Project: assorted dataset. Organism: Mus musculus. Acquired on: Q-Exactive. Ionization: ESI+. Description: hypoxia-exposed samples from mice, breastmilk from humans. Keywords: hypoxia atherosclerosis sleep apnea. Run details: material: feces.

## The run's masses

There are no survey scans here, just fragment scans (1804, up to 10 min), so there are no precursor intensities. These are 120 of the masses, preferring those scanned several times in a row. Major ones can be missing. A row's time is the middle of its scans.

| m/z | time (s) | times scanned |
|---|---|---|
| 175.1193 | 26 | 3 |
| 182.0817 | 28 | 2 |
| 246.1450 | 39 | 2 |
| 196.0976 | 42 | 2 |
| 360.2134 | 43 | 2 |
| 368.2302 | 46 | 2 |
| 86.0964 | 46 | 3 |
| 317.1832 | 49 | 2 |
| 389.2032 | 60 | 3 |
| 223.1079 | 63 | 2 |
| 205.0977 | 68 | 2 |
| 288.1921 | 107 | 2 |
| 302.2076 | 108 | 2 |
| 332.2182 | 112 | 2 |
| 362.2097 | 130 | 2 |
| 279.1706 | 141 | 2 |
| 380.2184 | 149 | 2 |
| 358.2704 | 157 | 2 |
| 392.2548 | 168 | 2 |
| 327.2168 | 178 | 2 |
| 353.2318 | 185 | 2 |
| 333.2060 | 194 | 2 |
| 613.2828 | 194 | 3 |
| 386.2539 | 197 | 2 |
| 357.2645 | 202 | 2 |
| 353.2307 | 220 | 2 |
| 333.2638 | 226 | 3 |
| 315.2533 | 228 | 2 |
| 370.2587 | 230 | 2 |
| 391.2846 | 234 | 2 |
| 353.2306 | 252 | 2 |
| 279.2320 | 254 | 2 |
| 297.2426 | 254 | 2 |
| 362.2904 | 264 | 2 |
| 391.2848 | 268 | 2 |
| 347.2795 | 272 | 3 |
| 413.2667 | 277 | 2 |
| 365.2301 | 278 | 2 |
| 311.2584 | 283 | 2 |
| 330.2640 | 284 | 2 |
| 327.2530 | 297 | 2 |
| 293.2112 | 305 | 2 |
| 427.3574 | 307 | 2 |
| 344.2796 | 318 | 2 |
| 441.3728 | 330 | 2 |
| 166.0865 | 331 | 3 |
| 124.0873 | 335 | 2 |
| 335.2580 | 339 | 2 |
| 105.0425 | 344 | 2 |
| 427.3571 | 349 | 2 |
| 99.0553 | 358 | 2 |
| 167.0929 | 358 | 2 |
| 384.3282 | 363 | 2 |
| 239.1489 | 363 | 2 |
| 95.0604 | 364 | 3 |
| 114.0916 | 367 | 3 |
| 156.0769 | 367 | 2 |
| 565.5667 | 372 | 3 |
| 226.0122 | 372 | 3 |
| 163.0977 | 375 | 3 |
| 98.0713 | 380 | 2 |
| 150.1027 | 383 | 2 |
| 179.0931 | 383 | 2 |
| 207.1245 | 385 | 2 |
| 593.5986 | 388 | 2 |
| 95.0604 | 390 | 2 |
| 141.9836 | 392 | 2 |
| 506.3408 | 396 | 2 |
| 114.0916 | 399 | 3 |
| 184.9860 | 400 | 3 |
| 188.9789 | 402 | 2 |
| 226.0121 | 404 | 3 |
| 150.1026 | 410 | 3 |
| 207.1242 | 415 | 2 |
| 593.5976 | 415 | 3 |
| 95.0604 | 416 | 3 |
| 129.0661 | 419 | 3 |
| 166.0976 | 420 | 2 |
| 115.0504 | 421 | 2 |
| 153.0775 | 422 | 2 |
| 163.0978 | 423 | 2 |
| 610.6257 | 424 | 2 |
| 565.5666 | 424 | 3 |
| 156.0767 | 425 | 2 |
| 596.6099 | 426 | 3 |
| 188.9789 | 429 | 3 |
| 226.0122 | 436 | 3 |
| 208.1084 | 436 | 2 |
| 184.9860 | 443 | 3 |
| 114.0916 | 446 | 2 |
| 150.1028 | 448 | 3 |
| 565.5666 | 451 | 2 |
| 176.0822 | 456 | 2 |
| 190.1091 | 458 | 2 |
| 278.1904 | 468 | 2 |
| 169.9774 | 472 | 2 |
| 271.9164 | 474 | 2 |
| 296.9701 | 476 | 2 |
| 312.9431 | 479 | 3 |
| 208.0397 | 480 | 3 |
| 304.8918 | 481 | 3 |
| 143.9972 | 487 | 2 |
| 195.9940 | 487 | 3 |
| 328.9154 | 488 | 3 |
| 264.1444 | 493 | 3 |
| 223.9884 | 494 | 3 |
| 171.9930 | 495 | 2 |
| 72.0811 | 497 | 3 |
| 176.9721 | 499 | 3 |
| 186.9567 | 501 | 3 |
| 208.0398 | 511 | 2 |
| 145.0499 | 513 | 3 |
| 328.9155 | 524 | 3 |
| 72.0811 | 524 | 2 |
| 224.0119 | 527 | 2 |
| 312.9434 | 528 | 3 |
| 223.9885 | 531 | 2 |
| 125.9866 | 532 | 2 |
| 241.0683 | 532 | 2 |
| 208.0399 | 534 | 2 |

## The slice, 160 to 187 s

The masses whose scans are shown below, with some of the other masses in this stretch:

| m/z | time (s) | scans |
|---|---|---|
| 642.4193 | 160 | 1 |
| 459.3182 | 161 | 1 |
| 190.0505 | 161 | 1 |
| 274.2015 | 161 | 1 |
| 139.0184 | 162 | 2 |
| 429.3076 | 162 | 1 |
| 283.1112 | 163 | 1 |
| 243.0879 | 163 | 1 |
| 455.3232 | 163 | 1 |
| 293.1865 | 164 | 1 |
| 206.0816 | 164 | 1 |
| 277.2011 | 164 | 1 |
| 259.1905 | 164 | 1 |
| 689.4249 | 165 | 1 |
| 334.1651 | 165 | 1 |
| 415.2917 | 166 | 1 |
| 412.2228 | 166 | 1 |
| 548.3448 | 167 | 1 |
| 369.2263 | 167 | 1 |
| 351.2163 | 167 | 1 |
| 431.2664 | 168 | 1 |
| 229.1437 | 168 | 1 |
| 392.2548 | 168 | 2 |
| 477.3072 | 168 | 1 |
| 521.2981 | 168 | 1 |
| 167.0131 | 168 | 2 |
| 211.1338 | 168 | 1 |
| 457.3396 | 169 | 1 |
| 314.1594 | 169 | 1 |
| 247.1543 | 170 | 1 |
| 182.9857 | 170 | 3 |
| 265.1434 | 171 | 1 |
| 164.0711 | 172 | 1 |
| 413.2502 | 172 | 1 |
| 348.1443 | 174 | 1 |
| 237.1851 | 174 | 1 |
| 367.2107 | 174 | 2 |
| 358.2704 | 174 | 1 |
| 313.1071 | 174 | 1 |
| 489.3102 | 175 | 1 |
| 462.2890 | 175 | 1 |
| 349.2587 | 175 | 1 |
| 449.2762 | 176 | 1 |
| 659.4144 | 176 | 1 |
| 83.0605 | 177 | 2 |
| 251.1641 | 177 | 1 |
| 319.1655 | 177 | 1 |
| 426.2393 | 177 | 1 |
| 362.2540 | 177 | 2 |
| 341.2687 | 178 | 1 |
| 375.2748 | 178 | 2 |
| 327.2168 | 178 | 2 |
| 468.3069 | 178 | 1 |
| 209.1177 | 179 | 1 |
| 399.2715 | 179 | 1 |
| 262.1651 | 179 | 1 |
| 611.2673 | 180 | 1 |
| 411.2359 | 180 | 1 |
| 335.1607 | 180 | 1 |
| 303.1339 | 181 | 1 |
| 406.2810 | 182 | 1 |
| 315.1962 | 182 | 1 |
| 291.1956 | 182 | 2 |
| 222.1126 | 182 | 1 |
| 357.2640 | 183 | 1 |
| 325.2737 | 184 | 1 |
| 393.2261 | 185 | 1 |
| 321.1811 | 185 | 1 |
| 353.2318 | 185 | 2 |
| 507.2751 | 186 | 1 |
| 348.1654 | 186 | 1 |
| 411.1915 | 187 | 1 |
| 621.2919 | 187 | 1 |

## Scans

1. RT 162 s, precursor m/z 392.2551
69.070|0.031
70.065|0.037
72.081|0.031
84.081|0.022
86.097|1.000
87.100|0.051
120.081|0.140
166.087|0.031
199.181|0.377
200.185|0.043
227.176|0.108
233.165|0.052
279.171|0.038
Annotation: [M+H]+ of C21H33N3O4; a weak lead is Leu-Leu-Phe, CC(C)CC(N)C(=O)NC(CC(C)C)C(=O)NC(Cc1ccccc1)C(=O)O or something close to it. Class: Polypeptides.
Assigned peaks:
86.097 = C5H12N+
120.081 = C8H10N+
199.181 = C11H23N2O+ (loss of C10H11NO3)
227.176 = C12H23N2O2+ (loss of C9H11NO2)
233.165 = C14H21N2O+ (loss of C7H13NO3)
Structure candidates for C21H33N3O4 [M+H]+, most likely first:
Leu-Leu-Phe, CC(C)CC(N)C(=O)NC(CC(C)C)C(=O)NC(Cc1ccccc1)C(=O)O 0.21
Ile-Leu-Phe, CCC(C)C(N)C(=O)NC(CC(C)C)C(=O)NC(Cc1ccccc1)C(=O)O 0.05
Leu-Ile-Phe, CCC(C)C(NC(=O)C(N)CC(C)C)C(=O)NC(Cc1ccccc1)C(=O)O 0.05
Ile-Ile-Phe, CCC(C)C(N)C(=O)NC(C(=O)NC(Cc1ccccc1)C(=O)O)C(C)CC 0.04
not listed 0.65

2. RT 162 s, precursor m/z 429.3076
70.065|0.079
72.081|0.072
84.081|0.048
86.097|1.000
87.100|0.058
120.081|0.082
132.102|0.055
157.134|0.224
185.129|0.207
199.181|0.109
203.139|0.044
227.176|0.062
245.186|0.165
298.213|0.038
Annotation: Ion C21H41N4O5+, likely [M+H]+ of C21H40N4O5; structure open. Class: Polypeptides.
Assigned peaks:
70.065 = C4H8N+
72.081 = C4H10N+
84.081 = C5H10N+
86.097 = C5H12N+
120.081 = C8H10N+
132.102 = C6H14NO2+
157.134 = C8H17N2O+
185.129 = C9H17N2O2+
199.181 = C11H23N2O+
203.139 = C9H19N2O3+
227.176 = C12H23N2O2+
245.186 = C12H25N2O3+ (loss of C9H16N2O2)

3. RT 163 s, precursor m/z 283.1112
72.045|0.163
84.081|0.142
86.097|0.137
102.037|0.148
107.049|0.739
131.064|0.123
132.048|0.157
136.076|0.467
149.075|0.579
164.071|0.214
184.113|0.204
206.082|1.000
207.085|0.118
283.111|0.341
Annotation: Ion C13H19N2O3S+, likely [M+H]+ of C13H18N2O3S; structure open. Class: Carboxylic acids and derivatives.
Assigned peaks:
72.045 = C3H6NO+
84.081 = C5H10N+ (loss of C8H9NO3S)
86.097 = C5H12N+ (loss of C8H7NO3S)
102.037 = C4H8NS+ (loss of C9H11NO3)
107.049 = C7H7O+ (loss of C6H12N2O2S)
131.064 = C5H11N2S+ (loss of C8H8O3)
132.048 = C5H10NOS+ (loss of C8H9NO2)
136.076 = C8H10NO+ (loss of C5H9NO2S)
149.075 = C5H13N2OS+ (loss of C8H6O2)
164.071 = C9H10NO2+ (loss of C4H9NOS)
184.113 = C13H14N+
206.082 = C11H12NO3+ (loss of C2H7NS)
283.111 = precursor
Structure candidates for C13H18N2O3S [M+H]+, most likely first:
O=C(CCNC(=O)Cc1ccc(O)cc1)NCCS (in silico) 0.15
not listed 0.85

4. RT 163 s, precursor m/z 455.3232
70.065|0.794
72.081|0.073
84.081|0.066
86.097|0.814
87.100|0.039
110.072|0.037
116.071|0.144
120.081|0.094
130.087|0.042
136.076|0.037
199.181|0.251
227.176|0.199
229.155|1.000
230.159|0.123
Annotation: Composition C23H43N4O5+; not identified further. Class: Polypeptides.
Assigned peaks:
70.065 = C4H8N+
72.081 = C4H10N+
84.081 = C5H10N+
86.097 = C5H12N+
116.071 = C5H10NO2+
120.081 = C8H10N+
130.087 = C6H12NO2+
199.181 = C11H23N2O+
227.176 = C12H23N2O2+
229.155 = C11H21N2O3+

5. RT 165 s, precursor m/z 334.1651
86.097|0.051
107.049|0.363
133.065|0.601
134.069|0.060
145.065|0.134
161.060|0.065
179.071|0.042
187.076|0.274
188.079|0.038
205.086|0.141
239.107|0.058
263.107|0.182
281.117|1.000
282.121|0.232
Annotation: Ion C18H24NO5+, likely [M+NH4]+ of C18H20O5; structure open.
Assigned peaks:
107.049 = C7H7O+
133.065 = C9H9O+
145.065 = C10H9O+ (loss of C8H15NO4)
161.060 = C10H9O2+ (loss of C8H15NO3)
179.071 = C10H11O3+ (loss of C8H13NO2)
187.076 = C12H11O2+ (loss of C6H13NO3)
205.086 = C12H13O3+ (loss of C6H11NO2)
239.107 = C16H15O2+
263.107 = C18H15O2+
281.117 = C18H17O3+ (loss of 2 H2O + NH3)

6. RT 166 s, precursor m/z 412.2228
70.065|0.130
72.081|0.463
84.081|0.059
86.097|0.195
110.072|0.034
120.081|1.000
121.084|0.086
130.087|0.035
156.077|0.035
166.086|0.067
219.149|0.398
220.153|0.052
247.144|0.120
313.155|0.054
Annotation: Ion C23H30N3O4+, likely [M+H]+ of C23H29N3O4; structure open.
Assigned peaks:
70.065 = C4H8N+
72.081 = C4H10N+
84.081 = C5H10N+
86.097 = C5H12N+
120.081 = C8H10N+
166.086 = C9H12NO2+
219.149 = C13H19N2O+ (loss of C10H11NO3)
247.144 = C14H19N2O2+ (loss of C9H11NO2)
313.155 = C18H21N2O3+ (loss of C5H9NO)
Structure candidates for C23H29N3O4 [M+H]+, most likely first:
Val-Phe-Phe, CC(C)C(N)C(=O)NC(Cc1ccccc1)C(=O)NC(Cc1ccccc1)C(=O)O 0.08
Phe-Val-Phe, CC(C)C(NC(=O)C(N)Cc1ccccc1)C(=O)NC(Cc1ccccc1)C(=O)O 0.04
not listed 0.88

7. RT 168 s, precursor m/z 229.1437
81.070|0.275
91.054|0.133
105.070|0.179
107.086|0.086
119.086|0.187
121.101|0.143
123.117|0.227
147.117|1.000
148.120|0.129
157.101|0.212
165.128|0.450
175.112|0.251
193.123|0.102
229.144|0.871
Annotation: Composition C12H21O4+; not identified further.
Assigned peaks:
81.070 = C6H9+ (loss of C6H12O4)
91.054 = C7H7+
105.070 = C8H9+
107.086 = C8H11+ (loss of C4H10O4)
119.086 = C9H11+
123.117 = C9H15+ (loss of C3H6O4)
147.117 = C11H15+
157.101 = C12H13+
165.128 = C11H17O+ (loss of CH2O2 + H2O)
175.112 = C12H15O+ (loss of 3 H2O)
193.123 = C12H17O2+ (loss of 2 H2O)
229.144 = precursor

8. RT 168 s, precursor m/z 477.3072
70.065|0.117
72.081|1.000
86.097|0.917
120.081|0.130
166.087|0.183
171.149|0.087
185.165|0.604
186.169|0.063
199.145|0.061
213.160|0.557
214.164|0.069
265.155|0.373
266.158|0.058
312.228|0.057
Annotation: Ion C25H41N4O5+, likely [M+H]+ of C25H40N4O5; structure open. Class: Polypeptides.
Assigned peaks:
70.065 = C4H8N+
72.081 = C4H10N+
86.097 = C5H12N+
120.081 = C8H10N+
166.087 = C9H12NO2+
171.149 = C9H19N2O+
185.165 = C10H21N2O+
199.145 = C10H19N2O2+
213.160 = C11H21N2O2+
265.155 = C14H21N2O3+
312.228 = C16H30N3O3+ (loss of C9H11NO2)
Structure candidates for C25H40N4O5 [M+H]+, most likely first:
CCC(C)C(N)C(=O)NC(C(=O)NC(C(=O)NC(Cc1ccccc1)C(=O)O)C(C)C)C(C)C (in silico) 0.19
CC(C)CC(N)C(=O)NC(C(=O)NC(C(=O)NC(Cc1ccccc1)C(=O)O)C(C)C)C(C)C (in silico) 0.03
not listed 0.78

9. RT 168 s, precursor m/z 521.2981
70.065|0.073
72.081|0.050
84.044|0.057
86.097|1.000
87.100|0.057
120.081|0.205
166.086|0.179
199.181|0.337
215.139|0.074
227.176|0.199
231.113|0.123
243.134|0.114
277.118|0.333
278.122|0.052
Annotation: Ion C26H41N4O7+, likely [M+H]+ of C26H40N4O7; structure open.
Assigned peaks:
70.065 = C4H8N+
72.081 = C4H10N+
84.044 = C4H6NO+
86.097 = C5H12N+
120.081 = C8H10N+
166.086 = C9H12NO2+
199.181 = C11H23N2O+
215.139 = C10H19N2O3+
227.176 = C12H23N2O2+
231.113 = C13H15N2O2+
243.134 = C11H19N2O4+
277.118 = C14H17N2O4+
Structure candidates for C26H40N4O7 [M+H]+, most likely first:
CCC(C)C(N)C(=O)NC(C(=O)NC(CCC(=O)O)C(=O)NC(Cc1ccccc1)C(=O)O)C(C)CC (in silico) 0.11
CCC(C)C(N)C(=O)NC(CC(C)C)C(=O)NC(CCC(=O)O)C(=O)NC(Cc1ccccc1)C(=O)O (in silico) 0.04
CCC(C)C(NC(=O)C(N)CC(C)C)C(=O)NC(CCC(=O)O)C(=O)NC(Cc1ccccc1)C(=O)O (in silico) 0.04
not listed 0.81

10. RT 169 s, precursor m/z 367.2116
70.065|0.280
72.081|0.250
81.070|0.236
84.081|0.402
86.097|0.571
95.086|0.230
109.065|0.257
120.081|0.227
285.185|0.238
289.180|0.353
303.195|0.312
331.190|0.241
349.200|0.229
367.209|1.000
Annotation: Losses from the precursor: 2 H2O to 331.190, CH2O2 + H2O to 303.195. By mass alone: 120.081 C8H10N+, 109.065 C7H9O+, 95.086 C7H11+, 86.097 C5H12N+, 84.081 C5H10N+, 81.070 C6H9+, 72.081 C4H10N+, 70.065 C4H8N+. Possible markers: 120.081 (phenylalanine immonium), 86.097 (leucine or isoleucine immonium), 84.081 (lysine or pipecolate immonium).

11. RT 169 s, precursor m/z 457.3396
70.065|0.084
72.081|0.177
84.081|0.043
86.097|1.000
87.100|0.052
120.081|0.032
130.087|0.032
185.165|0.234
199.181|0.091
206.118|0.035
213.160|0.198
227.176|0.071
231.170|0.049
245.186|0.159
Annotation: Composition C23H45N4O5+; not identified further.
Assigned peaks:
70.065 = C4H8N+
72.081 = C4H10N+
84.081 = C5H10N+
86.097 = C5H12N+
185.165 = C10H21N2O+
199.181 = C11H23N2O+
213.160 = C11H21N2O2+
227.176 = C12H23N2O2+
231.170 = C11H23N2O3+
245.186 = C12H25N2O3+

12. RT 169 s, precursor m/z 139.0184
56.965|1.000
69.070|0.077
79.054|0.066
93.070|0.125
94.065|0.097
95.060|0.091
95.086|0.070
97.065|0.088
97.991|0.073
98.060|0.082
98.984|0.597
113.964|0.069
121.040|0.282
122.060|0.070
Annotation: Reads as inorganic or metal-containing ion. This scan alone may not settle the call.

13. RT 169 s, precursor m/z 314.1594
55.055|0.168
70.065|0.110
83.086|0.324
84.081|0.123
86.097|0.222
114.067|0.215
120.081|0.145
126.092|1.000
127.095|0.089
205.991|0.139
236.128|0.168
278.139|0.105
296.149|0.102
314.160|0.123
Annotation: Composition C15H24NO6+; not identified further.
Assigned peaks:
55.055 = C4H7+
70.065 = C4H8N+
83.086 = C6H11+
84.081 = C5H10N+
86.097 = C5H12N+
120.081 = C8H10N+ (loss of C7H14O6)
126.092 = C7H12NO+ (loss of C8H12O5)
236.128 = C13H18NO3+ (loss of C2H6O3)
278.139 = C15H20NO4+ (loss of 2 H2O)
296.149 = C15H22NO5+ (loss of H2O)
314.160 = precursor

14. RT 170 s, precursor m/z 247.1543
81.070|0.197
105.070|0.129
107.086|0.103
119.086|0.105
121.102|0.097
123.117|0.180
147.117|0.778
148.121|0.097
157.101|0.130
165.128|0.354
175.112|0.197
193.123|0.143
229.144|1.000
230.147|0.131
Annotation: Ion C12H23O5+, likely [M+H]+ of C12H22O5; structure open.
Assigned peaks:
81.070 = C6H9+ (loss of C6H14O5)
105.070 = C8H9+
107.086 = C8H11+
119.086 = C9H11+
123.117 = C9H15+ (loss of C3H8O5)
147.117 = C11H15+
157.101 = C12H13+
165.128 = C11H17O+
175.112 = C12H15O+
193.123 = C12H17O2+ (loss of 3 H2O)
229.144 = C12H21O4+ (loss of H2O)

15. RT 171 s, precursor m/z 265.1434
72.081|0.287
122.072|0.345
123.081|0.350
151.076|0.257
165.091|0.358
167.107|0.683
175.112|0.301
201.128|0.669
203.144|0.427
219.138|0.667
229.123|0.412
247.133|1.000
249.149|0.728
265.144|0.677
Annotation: Precursor ion composition C15H21O4+; no structure assigned.
Assigned peaks:
123.081 = C8H11O+ (loss of C7H10O3)
151.076 = C9H11O2+ (loss of C6H10O2)
165.091 = C10H13O2+ (loss of C5H8O2)
167.107 = C10H15O2+ (loss of C5H6O2)
175.112 = C12H15O+ (loss of C3H6O3)
201.128 = C14H17O+ (loss of CH2O2 + H2O)
203.144 = C14H19O+ (loss of CH2O3)
219.138 = C14H19O2+ (loss of CH2O2)
229.123 = C15H17O2+ (loss of 2 H2O)
247.133 = C15H19O3+ (loss of H2O)
265.144 = precursor

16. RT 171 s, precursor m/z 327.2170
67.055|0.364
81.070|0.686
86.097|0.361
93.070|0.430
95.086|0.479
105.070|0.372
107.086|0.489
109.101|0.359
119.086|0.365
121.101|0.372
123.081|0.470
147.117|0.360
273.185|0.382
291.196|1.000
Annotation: Losses from the precursor: 2 H2O to 291.196, 3 H2O to 273.185. By mass alone: 147.117 C11H15+, 123.081 C8H11O+, 119.086 C9H11+, 109.101 C8H13+, 107.086 C8H11+, 105.070 C8H9+, 95.086 C7H11+, 93.070 C7H9+, 86.097 C5H12N+, 81.070 C6H9+, 67.055 C5H7+. Possible markers: 86.097 (leucine or isoleucine immonium).

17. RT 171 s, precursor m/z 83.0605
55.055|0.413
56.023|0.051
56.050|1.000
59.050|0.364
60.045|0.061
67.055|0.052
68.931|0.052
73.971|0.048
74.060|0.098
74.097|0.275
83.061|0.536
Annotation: [M+H]+ of C4H6N2; best candidate, uncertain: Fomepizole, Cc1cn[nH]c1.

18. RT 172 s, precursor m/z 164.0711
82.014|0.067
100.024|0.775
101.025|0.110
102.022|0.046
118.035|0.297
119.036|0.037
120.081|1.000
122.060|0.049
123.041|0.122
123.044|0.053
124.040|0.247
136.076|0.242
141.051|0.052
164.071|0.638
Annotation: Composition C9H10NO2+; not identified further.
Assigned peaks:
120.081 = C8H10N+ (loss of CO2)
122.060 = C7H8NO+ (loss of C2H2O)
123.044 = C7H7O2+ (loss of C2H3N)
124.040 = C6H6NO2+ (loss of C3H4)
136.076 = C8H10NO+ (loss of CO)
164.071 = precursor
Structure candidates, most likely first:
Tyrosine, NC(Cc1ccc(O)cc1)C(=O)O as [M+H-H2O]+ 0.07
7-Hydroxy-3,4-dihydrocarbostyril, O=C1CCc2ccc(O)cc2N1 as [M+H]+ 0.04
not listed 0.89

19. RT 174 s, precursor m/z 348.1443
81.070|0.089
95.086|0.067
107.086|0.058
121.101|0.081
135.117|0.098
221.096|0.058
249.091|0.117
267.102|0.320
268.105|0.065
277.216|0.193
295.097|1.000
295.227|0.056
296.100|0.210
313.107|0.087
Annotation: Ion C18H22NO6+, likely [M+NH4]+ of C18H18O6; structure open.
Assigned peaks:
81.070 = C6H9+
95.086 = C7H11+
107.086 = C8H11+
135.117 = C10H15+
221.096 = C16H13O+
249.091 = C17H13O2+
267.102 = C17H15O3+
295.097 = C18H15O4+ (loss of 2 H2O + NH3)
313.107 = C18H17O5+ (loss of H2O + NH3)
Structure candidates for C18H18O6 [M+NH4]+, most likely first:
O=C(O)CCc1ccc(O)c(-c2cc(CCC(=O)O)ccc2O)c1 0.21
2,2-bis(3-hydroxyphenyl)hexanedioic acid, O=C(O)CCCC(C(=O)O)(c1cccc(O)c1)c1cccc(O)c1 0.05
not listed 0.74

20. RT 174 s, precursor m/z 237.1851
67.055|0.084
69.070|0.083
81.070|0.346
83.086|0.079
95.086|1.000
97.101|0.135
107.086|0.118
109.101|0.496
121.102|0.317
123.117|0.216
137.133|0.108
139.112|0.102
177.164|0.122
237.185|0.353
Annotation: Ion C15H25O2+, likely [M+H]+ of C15H24O2; structure open.
Assigned peaks:
67.055 = C5H7+ (loss of C10H18O2)
69.070 = C5H9+ (loss of C10H16O2)
81.070 = C6H9+ (loss of C9H16O2)
83.086 = C6H11+ (loss of C9H14O2)
95.086 = C7H11+ (loss of C8H14O2)
97.101 = C7H13+ (loss of C8H12O2)
107.086 = C8H11+ (loss of C7H14O2)
109.101 = C8H13+ (loss of C7H12O2)
123.117 = C9H15+ (loss of C6H10O2)
137.133 = C10H17+ (loss of C5H8O2)
139.112 = C9H15O+ (loss of C6H10O)
177.164 = C13H21+ (loss of C2H4O2)
237.185 = precursor

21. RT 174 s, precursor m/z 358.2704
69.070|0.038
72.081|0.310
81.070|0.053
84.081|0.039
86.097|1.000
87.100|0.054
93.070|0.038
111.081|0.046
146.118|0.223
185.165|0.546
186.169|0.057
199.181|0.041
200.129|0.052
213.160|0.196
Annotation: Ion C18H36N3O4+, likely [M+H]+ of C18H35N3O4; structure open. Class: Polypeptides.
Assigned peaks:
72.081 = C4H10N+
81.070 = C6H9+
86.097 = C5H12N+
111.081 = C7H11O+
146.118 = C7H16NO2+
185.165 = C10H21N2O+ (loss of C8H15NO3)
199.181 = C11H23N2O+ (loss of C7H13NO3)
200.129 = C10H18NO3+ (loss of C8H18N2O)
213.160 = C11H21N2O2+ (loss of C7H15NO2)

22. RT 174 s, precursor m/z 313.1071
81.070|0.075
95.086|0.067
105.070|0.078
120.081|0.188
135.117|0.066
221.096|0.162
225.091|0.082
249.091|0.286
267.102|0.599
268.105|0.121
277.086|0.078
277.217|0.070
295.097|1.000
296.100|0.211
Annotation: Comes out with scan 19, and together they fit one molecule, C18H18O6, as [M+NH4]+ there and [M+H-H2O]+ here. So this ion is probably C18H17O5+.
Assigned peaks:
81.070 = C6H9+
95.086 = C7H11+
105.070 = C8H9+
221.096 = C16H13O+ (loss of C2H4O4)
225.091 = C15H13O2+ (loss of C3H4O3)
249.091 = C17H13O2+ (loss of CH2O2 + H2O)
267.102 = C17H15O3+ (loss of CH2O2)
277.086 = C18H13O3+ (loss of 2 H2O)
295.097 = C18H15O4+ (loss of H2O)

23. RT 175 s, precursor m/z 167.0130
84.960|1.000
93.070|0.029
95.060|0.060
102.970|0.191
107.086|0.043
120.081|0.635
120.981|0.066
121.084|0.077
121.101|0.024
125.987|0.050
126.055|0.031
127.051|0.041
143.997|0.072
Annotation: Probably not a sample metabolite as such: calcium adduct ion, CaC5H7N2O2+. This scan alone may not settle the call.

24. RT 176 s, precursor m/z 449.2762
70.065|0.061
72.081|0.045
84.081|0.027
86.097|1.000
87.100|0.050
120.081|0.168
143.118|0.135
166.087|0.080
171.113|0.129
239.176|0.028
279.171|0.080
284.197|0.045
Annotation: Ion C23H37N4O5+, likely [M+H]+ of C23H36N4O5; structure open. Class: Polypeptides.
Assigned peaks:
70.065 = C4H8N+
72.081 = C4H10N+
86.097 = C5H12N+
120.081 = C8H10N+
143.118 = C7H15N2O+
166.087 = C9H12NO2+
171.113 = C8H15N2O2+
279.171 = C15H23N2O3+ (loss of C8H14N2O2)
284.197 = C14H26N3O3+ (loss of C9H11NO2)

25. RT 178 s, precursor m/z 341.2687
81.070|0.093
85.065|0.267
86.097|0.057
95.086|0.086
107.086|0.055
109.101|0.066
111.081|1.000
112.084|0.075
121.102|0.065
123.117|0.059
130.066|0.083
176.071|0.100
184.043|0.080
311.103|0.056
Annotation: Ion C20H37O4+, likely [M+H]+ of C20H36O4; structure open.
Assigned peaks:
81.070 = C6H9+
85.065 = C5H9O+
95.086 = C7H11+
107.086 = C8H11+
109.101 = C8H13+
111.081 = C7H11O+
123.117 = C9H15+

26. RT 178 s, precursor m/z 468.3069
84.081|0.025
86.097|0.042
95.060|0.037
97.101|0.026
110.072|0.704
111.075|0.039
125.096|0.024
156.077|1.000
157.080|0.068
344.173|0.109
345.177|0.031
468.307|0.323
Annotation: Ion C24H42N3O6+, likely [M+H]+ of C24H41N3O6; structure open. Class: Carboxylic acids and derivatives.
Assigned peaks:
86.097 = C5H12N+
110.072 = C5H8N3+
156.077 = C6H10N3O2+
468.307 = precursor

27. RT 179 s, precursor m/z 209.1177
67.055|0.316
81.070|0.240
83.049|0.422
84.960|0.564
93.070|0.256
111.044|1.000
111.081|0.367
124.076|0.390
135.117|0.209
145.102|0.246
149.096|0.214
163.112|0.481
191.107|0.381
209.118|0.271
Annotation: Composition C12H17O3+; not identified further. May be an in-source fragment.
Assigned peaks:
67.055 = C5H7+ (loss of C7H10O3)
81.070 = C6H9+ (loss of C6H8O3)
83.049 = C5H7O+ (loss of C7H10O2)
93.070 = C7H9+ (loss of C5H8O3)
111.044 = C6H7O2+ (loss of C6H10O)
111.081 = C7H11O+ (loss of C5H6O2)
135.117 = C10H15+ (loss of C2H2O3)
145.102 = C11H13+ (loss of CH2O2 + H2O)
149.096 = C10H13O+ (loss of C2H4O2)
163.112 = C11H15O+ (loss of CH2O2)
191.107 = C12H15O2+ (loss of H2O)
209.118 = precursor

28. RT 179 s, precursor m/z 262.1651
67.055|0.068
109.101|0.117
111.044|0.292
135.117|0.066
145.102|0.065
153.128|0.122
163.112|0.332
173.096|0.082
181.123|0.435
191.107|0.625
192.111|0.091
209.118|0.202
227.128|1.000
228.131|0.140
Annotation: Ion C12H24NO5+, likely [M+NH4]+ of C12H20O5; structure open.
Assigned peaks:
67.055 = C5H7+ (loss of C7H17NO5)
109.101 = C8H13+ (loss of C4H11NO5)
111.044 = C6H7O2+
135.117 = C10H15+
145.102 = C11H13+
153.128 = C10H17O+ (loss of C2H7NO4)
163.112 = C11H15O+
173.096 = C12H13O+
181.123 = C11H17O2+
191.107 = C12H15O2+
209.118 = C12H17O3+ (loss of 2 H2O + NH3)
227.128 = C12H19O4+ (loss of H2O + NH3)

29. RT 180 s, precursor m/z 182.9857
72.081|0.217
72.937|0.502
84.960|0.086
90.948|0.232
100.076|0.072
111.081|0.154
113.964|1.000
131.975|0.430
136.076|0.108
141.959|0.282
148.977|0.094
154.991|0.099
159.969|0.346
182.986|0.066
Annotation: Reads as inorganic or metal-containing ion.

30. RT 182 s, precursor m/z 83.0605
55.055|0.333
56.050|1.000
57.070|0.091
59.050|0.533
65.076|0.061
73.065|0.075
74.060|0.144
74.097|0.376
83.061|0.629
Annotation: [M+H]+ of C4H6N2; best candidate, uncertain: Fomepizole, Cc1cn[nH]c1.

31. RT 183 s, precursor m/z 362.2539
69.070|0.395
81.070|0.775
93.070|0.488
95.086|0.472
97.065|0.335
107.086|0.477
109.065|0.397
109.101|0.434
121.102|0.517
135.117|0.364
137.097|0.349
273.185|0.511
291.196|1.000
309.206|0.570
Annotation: Composition C18H36NO6+; not identified further.
Assigned peaks:
69.070 = C5H9+
81.070 = C6H9+
93.070 = C7H9+
95.086 = C7H11+
97.065 = C6H9O+
107.086 = C8H11+
109.065 = C7H9O+
109.101 = C8H13+
135.117 = C10H15+
137.097 = C9H13O+
273.185 = C18H25O2+
291.196 = C18H27O3+
309.206 = C18H29O4+ (loss of 2 H2O + NH3)

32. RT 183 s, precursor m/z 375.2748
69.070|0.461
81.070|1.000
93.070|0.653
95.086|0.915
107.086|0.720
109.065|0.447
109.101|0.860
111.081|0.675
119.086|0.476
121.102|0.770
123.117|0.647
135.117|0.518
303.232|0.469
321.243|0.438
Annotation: Losses from the precursor: 3 H2O to 321.243. By mass alone: 135.117 C10H15+, 123.117 C9H15+, 119.086 C9H11+, 111.081 C7H11O+, 109.101 C8H13+, 109.065 C7H9O+, 107.086 C8H11+, 95.086 C7H11+, 93.070 C7H9+, 81.070 C6H9+, 69.070 C5H9+.

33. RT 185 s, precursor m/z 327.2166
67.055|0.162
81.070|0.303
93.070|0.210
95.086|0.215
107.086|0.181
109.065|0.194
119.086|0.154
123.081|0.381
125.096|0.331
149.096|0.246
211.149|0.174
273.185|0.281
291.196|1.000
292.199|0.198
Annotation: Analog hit: FA 18:2;O3 | [M+H-H2O]+ | delta +15.9949 | +O. That gives C18H31O5+. Treat the relationship as a lead only.
Assigned peaks:
67.055 = C5H7+
81.070 = C6H9+
93.070 = C7H9+
95.086 = C7H11+
107.086 = C8H11+
109.065 = C7H9O+
119.086 = C9H11+
123.081 = C8H11O+
125.096 = C8H13O+
149.096 = C10H13O+ (loss of C8H18O4)
273.185 = C18H25O2+ (loss of 3 H2O)
291.196 = C18H27O3+ (loss of 2 H2O)

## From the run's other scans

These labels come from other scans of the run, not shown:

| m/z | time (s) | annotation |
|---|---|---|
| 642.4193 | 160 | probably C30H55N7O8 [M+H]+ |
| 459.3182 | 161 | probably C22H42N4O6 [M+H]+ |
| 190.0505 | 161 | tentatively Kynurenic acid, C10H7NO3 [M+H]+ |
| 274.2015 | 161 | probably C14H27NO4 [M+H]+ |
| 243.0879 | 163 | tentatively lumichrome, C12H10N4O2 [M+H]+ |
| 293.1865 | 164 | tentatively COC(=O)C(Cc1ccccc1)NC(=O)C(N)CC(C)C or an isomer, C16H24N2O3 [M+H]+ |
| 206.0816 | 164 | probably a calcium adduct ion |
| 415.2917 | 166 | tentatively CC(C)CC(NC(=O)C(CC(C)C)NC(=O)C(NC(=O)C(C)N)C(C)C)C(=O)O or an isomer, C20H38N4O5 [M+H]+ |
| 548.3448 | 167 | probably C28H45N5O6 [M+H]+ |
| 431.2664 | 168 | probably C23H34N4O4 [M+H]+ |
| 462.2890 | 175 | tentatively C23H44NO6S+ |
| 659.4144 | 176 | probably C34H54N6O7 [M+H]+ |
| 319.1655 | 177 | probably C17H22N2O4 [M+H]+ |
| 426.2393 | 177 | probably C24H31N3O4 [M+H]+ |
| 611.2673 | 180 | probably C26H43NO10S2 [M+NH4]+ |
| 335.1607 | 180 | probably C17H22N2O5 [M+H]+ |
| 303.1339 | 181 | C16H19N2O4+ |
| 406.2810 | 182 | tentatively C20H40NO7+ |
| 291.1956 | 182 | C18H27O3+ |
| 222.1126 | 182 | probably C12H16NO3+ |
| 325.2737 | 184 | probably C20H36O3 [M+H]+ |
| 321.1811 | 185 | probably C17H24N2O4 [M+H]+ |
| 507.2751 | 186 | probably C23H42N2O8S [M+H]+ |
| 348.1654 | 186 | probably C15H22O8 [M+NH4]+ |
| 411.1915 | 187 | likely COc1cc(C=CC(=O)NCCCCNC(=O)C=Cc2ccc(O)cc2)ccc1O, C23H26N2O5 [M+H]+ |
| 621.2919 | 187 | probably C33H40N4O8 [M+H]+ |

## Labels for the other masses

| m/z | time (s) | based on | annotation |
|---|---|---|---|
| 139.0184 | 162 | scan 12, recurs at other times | probably an inorganic or metal-containing ion (perhaps background, or a peak's tail) |
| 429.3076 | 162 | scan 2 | probably C21H40N4O5 [M+H]+ |
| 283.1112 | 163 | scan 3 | probably C13H18N2O3S [M+H]+ |
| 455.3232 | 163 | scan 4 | C23H43N4O5+ |
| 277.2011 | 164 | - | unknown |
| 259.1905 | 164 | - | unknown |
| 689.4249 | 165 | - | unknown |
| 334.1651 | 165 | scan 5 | probably C18H20O5 [M+NH4]+ |
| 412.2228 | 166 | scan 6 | probably C23H29N3O4 [M+H]+ |
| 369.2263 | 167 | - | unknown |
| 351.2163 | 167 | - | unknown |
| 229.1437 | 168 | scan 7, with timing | probably [M+H-H2O]+ of the molecule that gives 247.1543 (C12H22O5) |
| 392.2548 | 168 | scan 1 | tentatively Leu-Leu-Phe or an isomer, C21H33N3O4 [M+H]+ |
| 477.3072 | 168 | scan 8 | probably C25H40N4O5 [M+H]+ |
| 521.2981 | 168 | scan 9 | probably C26H40N4O7 [M+H]+ |
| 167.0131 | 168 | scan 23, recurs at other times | probably a calcium adduct ion (perhaps background, or a peak's tail) |
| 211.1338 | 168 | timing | probably [M+H-2H2O]+ of the molecule that gives 247.1543 (C12H22O5) |
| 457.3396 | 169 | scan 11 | C23H45N4O5+ |
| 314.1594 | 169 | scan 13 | C15H24NO6+ |
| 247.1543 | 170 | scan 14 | probably C12H22O5 [M+H]+ |
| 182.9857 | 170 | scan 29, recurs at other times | probably an inorganic or metal-containing ion (perhaps background, or a peak's tail) |
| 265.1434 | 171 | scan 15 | C15H21O4+ |
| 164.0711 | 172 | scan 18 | C9H10NO2+ |
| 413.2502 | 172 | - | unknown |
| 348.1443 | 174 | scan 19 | probably C18H18O6 [M+NH4]+ |
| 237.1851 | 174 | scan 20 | probably C15H24O2 [M+H]+ |
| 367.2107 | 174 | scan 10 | unknown |
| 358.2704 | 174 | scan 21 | probably C18H35N3O4 [M+H]+ |
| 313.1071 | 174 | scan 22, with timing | probably [M+H-H2O]+ of the molecule that gives 348.1443 (C18H18O6) |
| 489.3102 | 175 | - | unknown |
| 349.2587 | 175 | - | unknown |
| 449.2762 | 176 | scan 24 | probably C23H36N4O5 [M+H]+ |
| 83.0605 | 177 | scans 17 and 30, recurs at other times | tentatively Fomepizole, C4H6N2 [M+H]+ (perhaps background, or a peak's tail) |
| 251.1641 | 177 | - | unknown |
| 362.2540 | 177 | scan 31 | C18H36NO6+ |
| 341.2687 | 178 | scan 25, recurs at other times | probably C20H36O4 [M+H]+ (perhaps background, or a peak's tail) |
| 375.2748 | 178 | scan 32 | unknown |
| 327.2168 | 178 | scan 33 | C18H31O5+ |
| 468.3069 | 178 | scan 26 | probably C24H41N3O6 [M+H]+ |
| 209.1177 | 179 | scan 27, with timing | probably [M+H-2H2O]+ of the molecule that gives 262.1651 (C12H20O5) |
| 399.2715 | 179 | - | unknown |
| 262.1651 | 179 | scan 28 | probably C12H20O5 [M+NH4]+ |
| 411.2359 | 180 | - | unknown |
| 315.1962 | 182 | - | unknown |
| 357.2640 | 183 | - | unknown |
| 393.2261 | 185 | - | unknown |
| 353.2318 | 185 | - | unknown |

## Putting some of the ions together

- At 170 s, 3 masses probably come from one molecule, C12H22O5: 247.1543 [M+H]+, 229.1437 [M+H-H2O]+ and 211.1338 [M+H-2H2O]+.
- At 174 s, 2 masses probably come from one molecule, C18H18O6: 348.1443 [M+NH4]+ and 313.1071 [M+H-H2O]+.
- At 179 s, 2 masses probably come from one molecule, C12H20O5: 262.1651 [M+NH4]+ and 209.1177 [M+H-2H2O]+.